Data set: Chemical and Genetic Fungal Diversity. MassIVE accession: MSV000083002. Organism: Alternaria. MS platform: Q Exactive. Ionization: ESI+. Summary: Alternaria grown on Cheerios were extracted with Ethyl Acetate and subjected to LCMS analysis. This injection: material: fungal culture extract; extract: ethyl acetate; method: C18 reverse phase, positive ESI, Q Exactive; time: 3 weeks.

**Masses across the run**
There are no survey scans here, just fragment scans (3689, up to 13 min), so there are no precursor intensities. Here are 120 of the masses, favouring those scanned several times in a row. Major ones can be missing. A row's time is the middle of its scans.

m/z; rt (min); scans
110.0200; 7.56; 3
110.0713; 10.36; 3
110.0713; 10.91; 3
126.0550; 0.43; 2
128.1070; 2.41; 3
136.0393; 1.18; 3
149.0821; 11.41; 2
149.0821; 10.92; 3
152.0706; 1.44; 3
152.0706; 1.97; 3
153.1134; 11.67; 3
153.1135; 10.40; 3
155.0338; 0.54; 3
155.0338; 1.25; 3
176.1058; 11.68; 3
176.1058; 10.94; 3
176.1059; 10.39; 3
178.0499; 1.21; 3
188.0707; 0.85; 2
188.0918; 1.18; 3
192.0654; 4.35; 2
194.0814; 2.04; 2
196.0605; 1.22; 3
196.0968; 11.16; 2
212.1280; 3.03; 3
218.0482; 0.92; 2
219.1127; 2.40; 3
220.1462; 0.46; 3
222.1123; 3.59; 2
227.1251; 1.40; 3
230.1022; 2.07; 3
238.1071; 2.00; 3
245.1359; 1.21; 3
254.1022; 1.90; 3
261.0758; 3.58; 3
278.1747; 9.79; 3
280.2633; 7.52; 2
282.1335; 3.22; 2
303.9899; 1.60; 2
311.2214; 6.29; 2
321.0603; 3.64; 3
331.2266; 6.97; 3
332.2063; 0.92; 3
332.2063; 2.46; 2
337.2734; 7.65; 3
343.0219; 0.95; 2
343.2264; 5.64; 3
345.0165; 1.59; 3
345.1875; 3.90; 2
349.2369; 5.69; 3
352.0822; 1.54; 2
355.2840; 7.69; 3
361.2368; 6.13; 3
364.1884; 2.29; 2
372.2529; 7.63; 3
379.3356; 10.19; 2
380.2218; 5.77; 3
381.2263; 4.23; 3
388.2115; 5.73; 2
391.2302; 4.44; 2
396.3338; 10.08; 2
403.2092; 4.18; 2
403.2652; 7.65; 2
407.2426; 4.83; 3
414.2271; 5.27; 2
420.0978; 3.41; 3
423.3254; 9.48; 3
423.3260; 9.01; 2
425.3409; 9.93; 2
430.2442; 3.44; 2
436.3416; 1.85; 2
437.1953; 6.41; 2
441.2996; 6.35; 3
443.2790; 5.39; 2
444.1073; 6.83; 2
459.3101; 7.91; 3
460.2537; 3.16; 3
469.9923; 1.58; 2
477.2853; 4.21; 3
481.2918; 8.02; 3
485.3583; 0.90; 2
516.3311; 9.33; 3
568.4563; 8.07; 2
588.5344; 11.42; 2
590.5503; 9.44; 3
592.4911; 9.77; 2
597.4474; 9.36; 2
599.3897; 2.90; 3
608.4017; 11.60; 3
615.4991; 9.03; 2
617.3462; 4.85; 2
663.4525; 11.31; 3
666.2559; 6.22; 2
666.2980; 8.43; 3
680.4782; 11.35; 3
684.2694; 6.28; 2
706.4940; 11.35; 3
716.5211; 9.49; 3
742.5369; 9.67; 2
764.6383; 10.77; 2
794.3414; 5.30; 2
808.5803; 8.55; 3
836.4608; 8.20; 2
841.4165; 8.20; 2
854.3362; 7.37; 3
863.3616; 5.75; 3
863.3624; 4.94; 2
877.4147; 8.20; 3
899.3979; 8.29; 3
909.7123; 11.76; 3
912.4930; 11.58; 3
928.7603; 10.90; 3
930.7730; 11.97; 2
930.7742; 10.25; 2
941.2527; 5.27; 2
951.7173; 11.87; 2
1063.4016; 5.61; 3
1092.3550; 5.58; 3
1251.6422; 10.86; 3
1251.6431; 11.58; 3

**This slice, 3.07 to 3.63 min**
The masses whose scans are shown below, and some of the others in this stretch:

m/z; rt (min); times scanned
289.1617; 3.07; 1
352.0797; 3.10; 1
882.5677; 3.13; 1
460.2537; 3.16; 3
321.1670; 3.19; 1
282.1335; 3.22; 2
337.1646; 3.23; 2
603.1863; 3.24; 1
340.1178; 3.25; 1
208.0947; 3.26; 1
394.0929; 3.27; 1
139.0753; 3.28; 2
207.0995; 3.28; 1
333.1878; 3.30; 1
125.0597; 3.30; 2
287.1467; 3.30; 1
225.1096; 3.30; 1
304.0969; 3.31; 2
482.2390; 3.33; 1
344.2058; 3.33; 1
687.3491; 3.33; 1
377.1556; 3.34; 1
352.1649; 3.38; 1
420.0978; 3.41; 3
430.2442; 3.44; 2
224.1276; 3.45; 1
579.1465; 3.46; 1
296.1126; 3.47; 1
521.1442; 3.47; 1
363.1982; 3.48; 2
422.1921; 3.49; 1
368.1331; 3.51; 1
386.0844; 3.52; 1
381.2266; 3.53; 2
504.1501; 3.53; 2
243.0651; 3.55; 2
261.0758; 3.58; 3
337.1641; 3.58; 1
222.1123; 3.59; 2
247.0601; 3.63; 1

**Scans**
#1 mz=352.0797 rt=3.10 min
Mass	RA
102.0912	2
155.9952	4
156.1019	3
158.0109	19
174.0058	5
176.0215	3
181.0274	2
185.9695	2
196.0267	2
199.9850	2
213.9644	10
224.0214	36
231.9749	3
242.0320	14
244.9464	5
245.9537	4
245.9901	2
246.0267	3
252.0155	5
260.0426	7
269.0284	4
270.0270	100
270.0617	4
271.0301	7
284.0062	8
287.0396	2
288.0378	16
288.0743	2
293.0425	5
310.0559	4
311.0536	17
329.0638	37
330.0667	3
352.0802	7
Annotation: Best ion formula, uncertain: C19H14NO6+. A better scan would help confirm this. Some main peaks are unassigned, so the spectrum may be mixed.

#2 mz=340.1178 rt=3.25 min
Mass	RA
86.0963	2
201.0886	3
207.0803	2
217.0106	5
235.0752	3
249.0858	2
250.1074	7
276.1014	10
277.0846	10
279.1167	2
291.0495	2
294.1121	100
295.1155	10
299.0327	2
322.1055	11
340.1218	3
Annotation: Ion formula C19H18NO5+; adduct and structure open.
Peaks:
  340.1218: C19H18NO5+ precursor
  294.1121: C18H16NO3+ (CH2O2 lost)
  276.1014: C18H14NO2+ (CH2O2 + H2O lost)

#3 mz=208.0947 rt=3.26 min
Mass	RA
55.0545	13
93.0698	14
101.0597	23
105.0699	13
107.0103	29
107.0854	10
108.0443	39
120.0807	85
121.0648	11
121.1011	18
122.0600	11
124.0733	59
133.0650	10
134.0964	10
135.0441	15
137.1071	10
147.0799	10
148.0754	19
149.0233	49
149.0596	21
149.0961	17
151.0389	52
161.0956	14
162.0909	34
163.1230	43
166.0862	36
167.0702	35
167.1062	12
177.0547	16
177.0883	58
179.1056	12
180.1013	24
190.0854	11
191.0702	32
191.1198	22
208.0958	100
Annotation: Best ion formula, uncertain: C11H14NO3+.
Peaks:
  208.0958: C11H14NO3+ precursor
  191.0702: C11H11O3+ (NH3 lost)
  190.0854: C11H12NO2+ (H2O lost)
  180.1013: C10H14NO2+ (CO lost)
  177.0547: C10H9O3+ (CH5N lost)
  167.0702: C9H11O3+ (C2H3N lost)
  166.0862: C9H12NO2+ (C2H2O lost)
  162.0909: C10H12NO+ (CH2O2 lost)
  151.0389: C8H7O3+ (C3H7N lost)
  149.0961: C10H13O+ (CHNO2 lost)
  149.0596: C9H9O2+ (C2H5NO lost)
  149.0233: C8H5O3+ (C3H9N lost)
  148.0754: C9H10NO+ (C2H4O2 lost)
  147.0799: C10H11O+ (CH3NO2 lost)
  135.0441: C8H7O2+ (C3H7NO lost)
  134.0964: C9H12N+ (C2H2O3 lost)
  133.0650: C9H9O+ (C2H5NO2 lost)
  122.0600: C7H8NO+ (C4H6O2 lost)
  121.1011: C9H13+ (C2HNO3 lost)
  121.0648: C8H9O+ (C3H5NO2 lost)
  120.0807: C8H10N+ (C3H4O3 lost)
  108.0443: C6H6NO+
  107.0854: C8H11+
  105.0699: C8H9+
  101.0597: C5H9O2+
  93.0698: C7H9+
  55.0545: C4H7+

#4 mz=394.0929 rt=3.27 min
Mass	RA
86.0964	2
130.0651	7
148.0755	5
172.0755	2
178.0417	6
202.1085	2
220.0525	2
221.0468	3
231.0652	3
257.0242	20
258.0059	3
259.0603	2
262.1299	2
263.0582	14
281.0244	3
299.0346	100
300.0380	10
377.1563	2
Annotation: Likely formula C15H18Cl2N2O5 ([M+NH4]+, ion C15H22Cl2N3O5+).
Peaks:
  299.0346: C13H13Cl2N2O2+
  263.0582: C13H12ClN2O2+
  257.0242: C11H11Cl2N2O+
  178.0417: C10H9ClN+
  148.0755: C9H10NO+
  130.0651: C9H8N+
Ranked candidates for C15H18Cl2N2O5 [M+NH4]+:
  CC(=O)Nc1ccc(C(O)C(COC(C)=O)NC(=O)C(Cl)Cl)cc1 (in silico) (0.20)
  something else (0.80)

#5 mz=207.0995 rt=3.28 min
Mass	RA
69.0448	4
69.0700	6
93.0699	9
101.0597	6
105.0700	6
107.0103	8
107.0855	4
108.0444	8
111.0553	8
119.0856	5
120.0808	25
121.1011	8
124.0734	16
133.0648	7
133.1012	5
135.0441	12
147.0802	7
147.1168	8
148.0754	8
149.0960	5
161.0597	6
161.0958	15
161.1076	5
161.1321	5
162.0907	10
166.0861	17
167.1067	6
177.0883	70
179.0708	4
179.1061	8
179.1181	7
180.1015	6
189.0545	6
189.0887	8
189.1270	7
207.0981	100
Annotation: Mass differences fit H2O to 189.0887, CH2O to 177.0883. Small ions: 167.1067 C10H15O2+, 161.1076 C10H13N2+, 149.0960 C10H13O+, 121.1011 C9H13+, 107.0855 C8H11+, 101.0597 C5H9O2+, 93.0699 C7H9+, 69.0700 C5H9+, 69.0448 C3H5N2+.

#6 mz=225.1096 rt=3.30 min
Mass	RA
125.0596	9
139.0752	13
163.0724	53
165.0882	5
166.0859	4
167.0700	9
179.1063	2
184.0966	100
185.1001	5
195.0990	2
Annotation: Best ion formula, uncertain: C10H18NaO4+. Another ion of the same compound would help confirm this. Some main peaks are unassigned, so the spectrum may be mixed.

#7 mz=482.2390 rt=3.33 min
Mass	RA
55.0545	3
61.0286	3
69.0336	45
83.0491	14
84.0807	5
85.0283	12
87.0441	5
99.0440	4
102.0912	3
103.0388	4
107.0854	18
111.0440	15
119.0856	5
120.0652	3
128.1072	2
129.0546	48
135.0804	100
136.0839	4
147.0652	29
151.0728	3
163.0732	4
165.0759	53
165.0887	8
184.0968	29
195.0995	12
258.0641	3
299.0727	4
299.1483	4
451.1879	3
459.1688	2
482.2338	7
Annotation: Best ion formula, uncertain: C24H36NO9+. The call may need more than this one scan.
Peaks:
  482.2338: C24H36NO9+ precursor
  299.1483: C15H23O6+
  184.0968: C9H14NO3+
  165.0759: C6H13O5+
  147.0652: C6H11O4+
  135.0804: C9H11O+
  129.0546: C6H9O3+
  119.0856: C9H11+
  111.0440: C6H7O2+
  107.0854: C8H11+
  103.0388: C4H7O3+
  87.0441: C4H7O2+
  85.0283: C4H5O2+
  83.0491: C5H7O+
  69.0336: C4H5O+

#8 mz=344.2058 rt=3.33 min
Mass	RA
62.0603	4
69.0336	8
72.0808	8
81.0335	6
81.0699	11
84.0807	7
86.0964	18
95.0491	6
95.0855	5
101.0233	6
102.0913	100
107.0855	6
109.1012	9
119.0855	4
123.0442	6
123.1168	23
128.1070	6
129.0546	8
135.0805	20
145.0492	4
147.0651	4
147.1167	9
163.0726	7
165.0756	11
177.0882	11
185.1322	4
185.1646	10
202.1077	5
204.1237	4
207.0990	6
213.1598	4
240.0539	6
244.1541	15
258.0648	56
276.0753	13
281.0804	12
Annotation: Best ion formula, uncertain: C17H30NO6+.
Peaks:
  244.1541: C12H22NO4+
  202.1077: C9H16NO4+
  165.0756: C6H13O5+
  147.1167: C11H15+
  147.0651: C6H11O4+
  145.0492: C6H9O4+
  135.0805: C9H11O+
  129.0546: C6H9O3+
  123.1168: C9H15+
  123.0442: C7H7O2+
  119.0855: C9H11+
  109.1012: C8H13+
  107.0855: C8H11+
  101.0233: C4H5O3+
  95.0855: C7H11+
  95.0491: C6H7O+
  81.0699: C6H9+
  81.0335: C5H5O+
  69.0336: C4H5O+

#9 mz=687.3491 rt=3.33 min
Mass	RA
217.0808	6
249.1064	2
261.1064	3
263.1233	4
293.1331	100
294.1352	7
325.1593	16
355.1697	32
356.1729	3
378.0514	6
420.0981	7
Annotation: Likely formula C12H24N6O5 ([2M+Na]+, ion C24H48N12NaO10+). Another ion of the same compound would help confirm this.

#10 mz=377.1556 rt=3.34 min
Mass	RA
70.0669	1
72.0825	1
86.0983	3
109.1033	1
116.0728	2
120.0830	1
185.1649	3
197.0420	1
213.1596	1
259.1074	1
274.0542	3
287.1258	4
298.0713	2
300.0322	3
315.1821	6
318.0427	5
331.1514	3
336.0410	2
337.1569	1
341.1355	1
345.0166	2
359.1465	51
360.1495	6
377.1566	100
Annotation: Likely formula C18H26O7 ([M+Na]+, ion C18H26NaO7+).
Peaks:
  377.1566: C18H26NaO7+ precursor
  359.1465: C18H24NaO6+ (H2O lost)
  331.1514: C17H24NaO5+ (CH2O2 lost)
  287.1258: C15H20NaO4+ (C3H6O3 lost)

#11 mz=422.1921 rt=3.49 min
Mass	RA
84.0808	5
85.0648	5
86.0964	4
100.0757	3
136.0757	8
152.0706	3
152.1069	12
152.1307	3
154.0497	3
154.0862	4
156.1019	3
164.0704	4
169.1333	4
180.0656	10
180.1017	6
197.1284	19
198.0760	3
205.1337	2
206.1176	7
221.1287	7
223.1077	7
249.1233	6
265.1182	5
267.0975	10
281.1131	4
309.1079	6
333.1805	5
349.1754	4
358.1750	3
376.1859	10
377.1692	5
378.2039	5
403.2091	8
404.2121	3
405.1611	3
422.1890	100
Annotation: Mass differences fit CH2O2 to 376.1859. Tentative formulas, best first: C20H28N3O7+, score 0.86. Top candidate: [M+H]+ of C20H27N3O7. Under C20H28N3O7+: peaks explained: 377.1692 C19H25N2O6+, 376.1859 C19H26N3O5+, 358.1750 C19H24N3O4+, 349.1754 C18H25N2O5+, 333.1805 C18H25N2O4+, 309.1079 C14H17N2O6+, 281.1131 C13H17N2O5+, 267.0975 C12H15N2O5+, 265.1182 C13H17N2O4+, 249.1233 C13H17N2O3+, 223.1077 C11H15N2O3+, 221.1287 C12H17N2O2+, 206.1176 C12H16NO2+, 205.1337 C12H17N2O+, 198.0760 C9H12NO4+, 197.1284 C10H17N2O2+, 180.1017 C10H14NO2+, 180.0656 C9H10NO3+, 169.1333 C9H17N2O+, 164.0704 C9H10NO2+, 156.1019 C8H14NO2+, 154.0862 C8H12NO2+, 154.0497 C7H8NO3+, 152.1069 C9H14NO+, 152.0706 C8H10NO2+, 136.0757 C8H10NO+, 100.0757 C5H10NO+, 86.0964 C5H12N+, 85.0648 C5H9O+, 84.0808 C5H10N+.

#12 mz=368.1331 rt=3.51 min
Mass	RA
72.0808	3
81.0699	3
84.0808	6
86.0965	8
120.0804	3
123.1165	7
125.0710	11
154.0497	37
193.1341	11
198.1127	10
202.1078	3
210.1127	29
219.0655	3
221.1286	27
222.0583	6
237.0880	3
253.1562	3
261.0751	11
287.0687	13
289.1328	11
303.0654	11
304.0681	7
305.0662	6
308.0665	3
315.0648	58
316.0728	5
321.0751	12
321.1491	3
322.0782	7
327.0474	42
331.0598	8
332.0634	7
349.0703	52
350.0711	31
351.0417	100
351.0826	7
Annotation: Best ion formula, uncertain: C17H22NO8+. A better scan would help confirm this. Some main peaks are unassigned, so the spectrum may be mixed.

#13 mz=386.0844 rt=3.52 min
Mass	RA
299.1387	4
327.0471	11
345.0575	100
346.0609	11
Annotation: Best ion formula, uncertain: C17H17NNaO8+. Another ion of the same compound would help confirm this.
Peaks:
  345.0575: C15H14NaO8+ (C2H3N lost)
  327.0471: C15H12NaO7+ (C2H5NO lost)

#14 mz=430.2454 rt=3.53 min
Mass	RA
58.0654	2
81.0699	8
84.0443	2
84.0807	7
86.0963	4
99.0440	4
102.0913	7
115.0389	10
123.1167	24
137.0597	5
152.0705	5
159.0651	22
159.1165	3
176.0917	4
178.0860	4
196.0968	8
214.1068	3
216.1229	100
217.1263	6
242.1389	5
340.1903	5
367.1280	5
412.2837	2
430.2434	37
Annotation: [M+H]+ of C21H35NO8, probably COC(=O)CCC(=O)OCCN1C(C)(C)CC(OC(=O)CCC(=O)OC)CC1(C)C.
Peaks:
  430.2434: C21H36NO8+ precursor
  340.1903: C21H26NO3+
  242.1389: C12H20NO4+
  216.1229: C10H18NO4+
  196.0968: C10H14NO3+
  176.0917: C7H14NO4+
  159.0651: C7H11O4+ (*CCOC(=O)CCC(=O)OC)
  152.0705: C8H10NO2+
  137.0597: C8H9O2+
  123.1167: C9H15+
  115.0389: C5H7O3+ (*C(=O)CCC(=O)OC)
  102.0913: C5H12NO+
  84.0807: C5H10N+ tetrahydropyridinium (piperidine type)
  81.0699: C6H9+
Ranked candidates for C21H35NO8 [M+H]+:
  COC(=O)CCC(=O)OCCN1C(C)(C)CC(OC(=O)CCC(=O)OC)CC1(C)C (0.76)
  something else (0.24)

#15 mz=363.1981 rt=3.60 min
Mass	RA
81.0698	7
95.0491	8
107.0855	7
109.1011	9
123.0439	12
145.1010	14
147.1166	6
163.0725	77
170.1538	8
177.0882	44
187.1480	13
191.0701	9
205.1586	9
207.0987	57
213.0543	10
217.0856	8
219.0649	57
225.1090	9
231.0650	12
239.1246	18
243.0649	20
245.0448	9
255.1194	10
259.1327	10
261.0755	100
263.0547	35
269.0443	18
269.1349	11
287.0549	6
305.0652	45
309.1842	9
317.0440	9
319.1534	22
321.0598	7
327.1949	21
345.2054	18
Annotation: Best ion formula, uncertain: C13H27N6O6+. Some main peaks are unassigned, so the spectrum may be mixed.

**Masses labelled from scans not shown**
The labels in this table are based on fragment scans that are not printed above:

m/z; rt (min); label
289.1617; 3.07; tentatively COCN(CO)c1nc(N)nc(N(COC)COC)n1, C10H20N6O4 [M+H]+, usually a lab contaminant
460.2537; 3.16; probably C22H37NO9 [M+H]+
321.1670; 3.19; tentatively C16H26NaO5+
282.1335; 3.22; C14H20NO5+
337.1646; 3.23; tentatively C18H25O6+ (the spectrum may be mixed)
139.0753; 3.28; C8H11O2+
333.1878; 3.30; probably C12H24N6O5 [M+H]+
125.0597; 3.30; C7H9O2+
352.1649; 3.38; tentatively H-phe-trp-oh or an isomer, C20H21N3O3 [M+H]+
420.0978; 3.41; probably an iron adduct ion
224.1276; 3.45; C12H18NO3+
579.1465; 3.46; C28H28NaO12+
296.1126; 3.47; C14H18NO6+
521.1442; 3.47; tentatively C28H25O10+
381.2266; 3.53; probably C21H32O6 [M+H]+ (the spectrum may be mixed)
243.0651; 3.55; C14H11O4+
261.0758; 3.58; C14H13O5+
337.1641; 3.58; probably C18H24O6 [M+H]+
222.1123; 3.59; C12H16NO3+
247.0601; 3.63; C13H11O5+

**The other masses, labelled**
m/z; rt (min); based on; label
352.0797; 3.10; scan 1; tentatively C19H14NO6+ (the spectrum may be mixed)
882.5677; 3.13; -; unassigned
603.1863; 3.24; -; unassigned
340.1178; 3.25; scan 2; C19H18NO5+
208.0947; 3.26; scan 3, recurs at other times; tentatively C11H14NO3+ (perhaps background, or a peak's tail)
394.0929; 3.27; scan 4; probably C15H18Cl2N2O5 [M+NH4]+
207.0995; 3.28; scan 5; unassigned
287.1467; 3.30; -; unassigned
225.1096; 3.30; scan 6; tentatively C10H18NaO4+ (the spectrum may be mixed)
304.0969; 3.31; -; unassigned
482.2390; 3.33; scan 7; tentatively C24H36NO9+
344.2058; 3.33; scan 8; tentatively C17H30NO6+
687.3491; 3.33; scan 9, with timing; probably [2M+Na]+ of the molecule that gives 333.1878 (C12H24N6O5)
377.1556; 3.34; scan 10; probably C18H26O7 [M+Na]+
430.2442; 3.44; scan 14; likely COC(=O)CCC(=O)OCCN1C(C)(C)CC(OC(=O)CCC(=O)OC)CC1(C)C, C21H35NO8 [M+H]+, usually a lab contaminant
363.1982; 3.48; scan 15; tentatively C13H27N6O6+ (the spectrum may be mixed)
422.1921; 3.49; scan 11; unassigned
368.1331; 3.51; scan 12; tentatively C17H22NO8+ (the spectrum may be mixed)
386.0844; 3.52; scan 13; tentatively C17H17NNaO8+
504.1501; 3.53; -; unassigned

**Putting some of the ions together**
- At 3.30 min, 2 masses probably come from one molecule, C12H24N6O5: 333.1878 [M+H]+ and 687.3491 [2M+Na]+.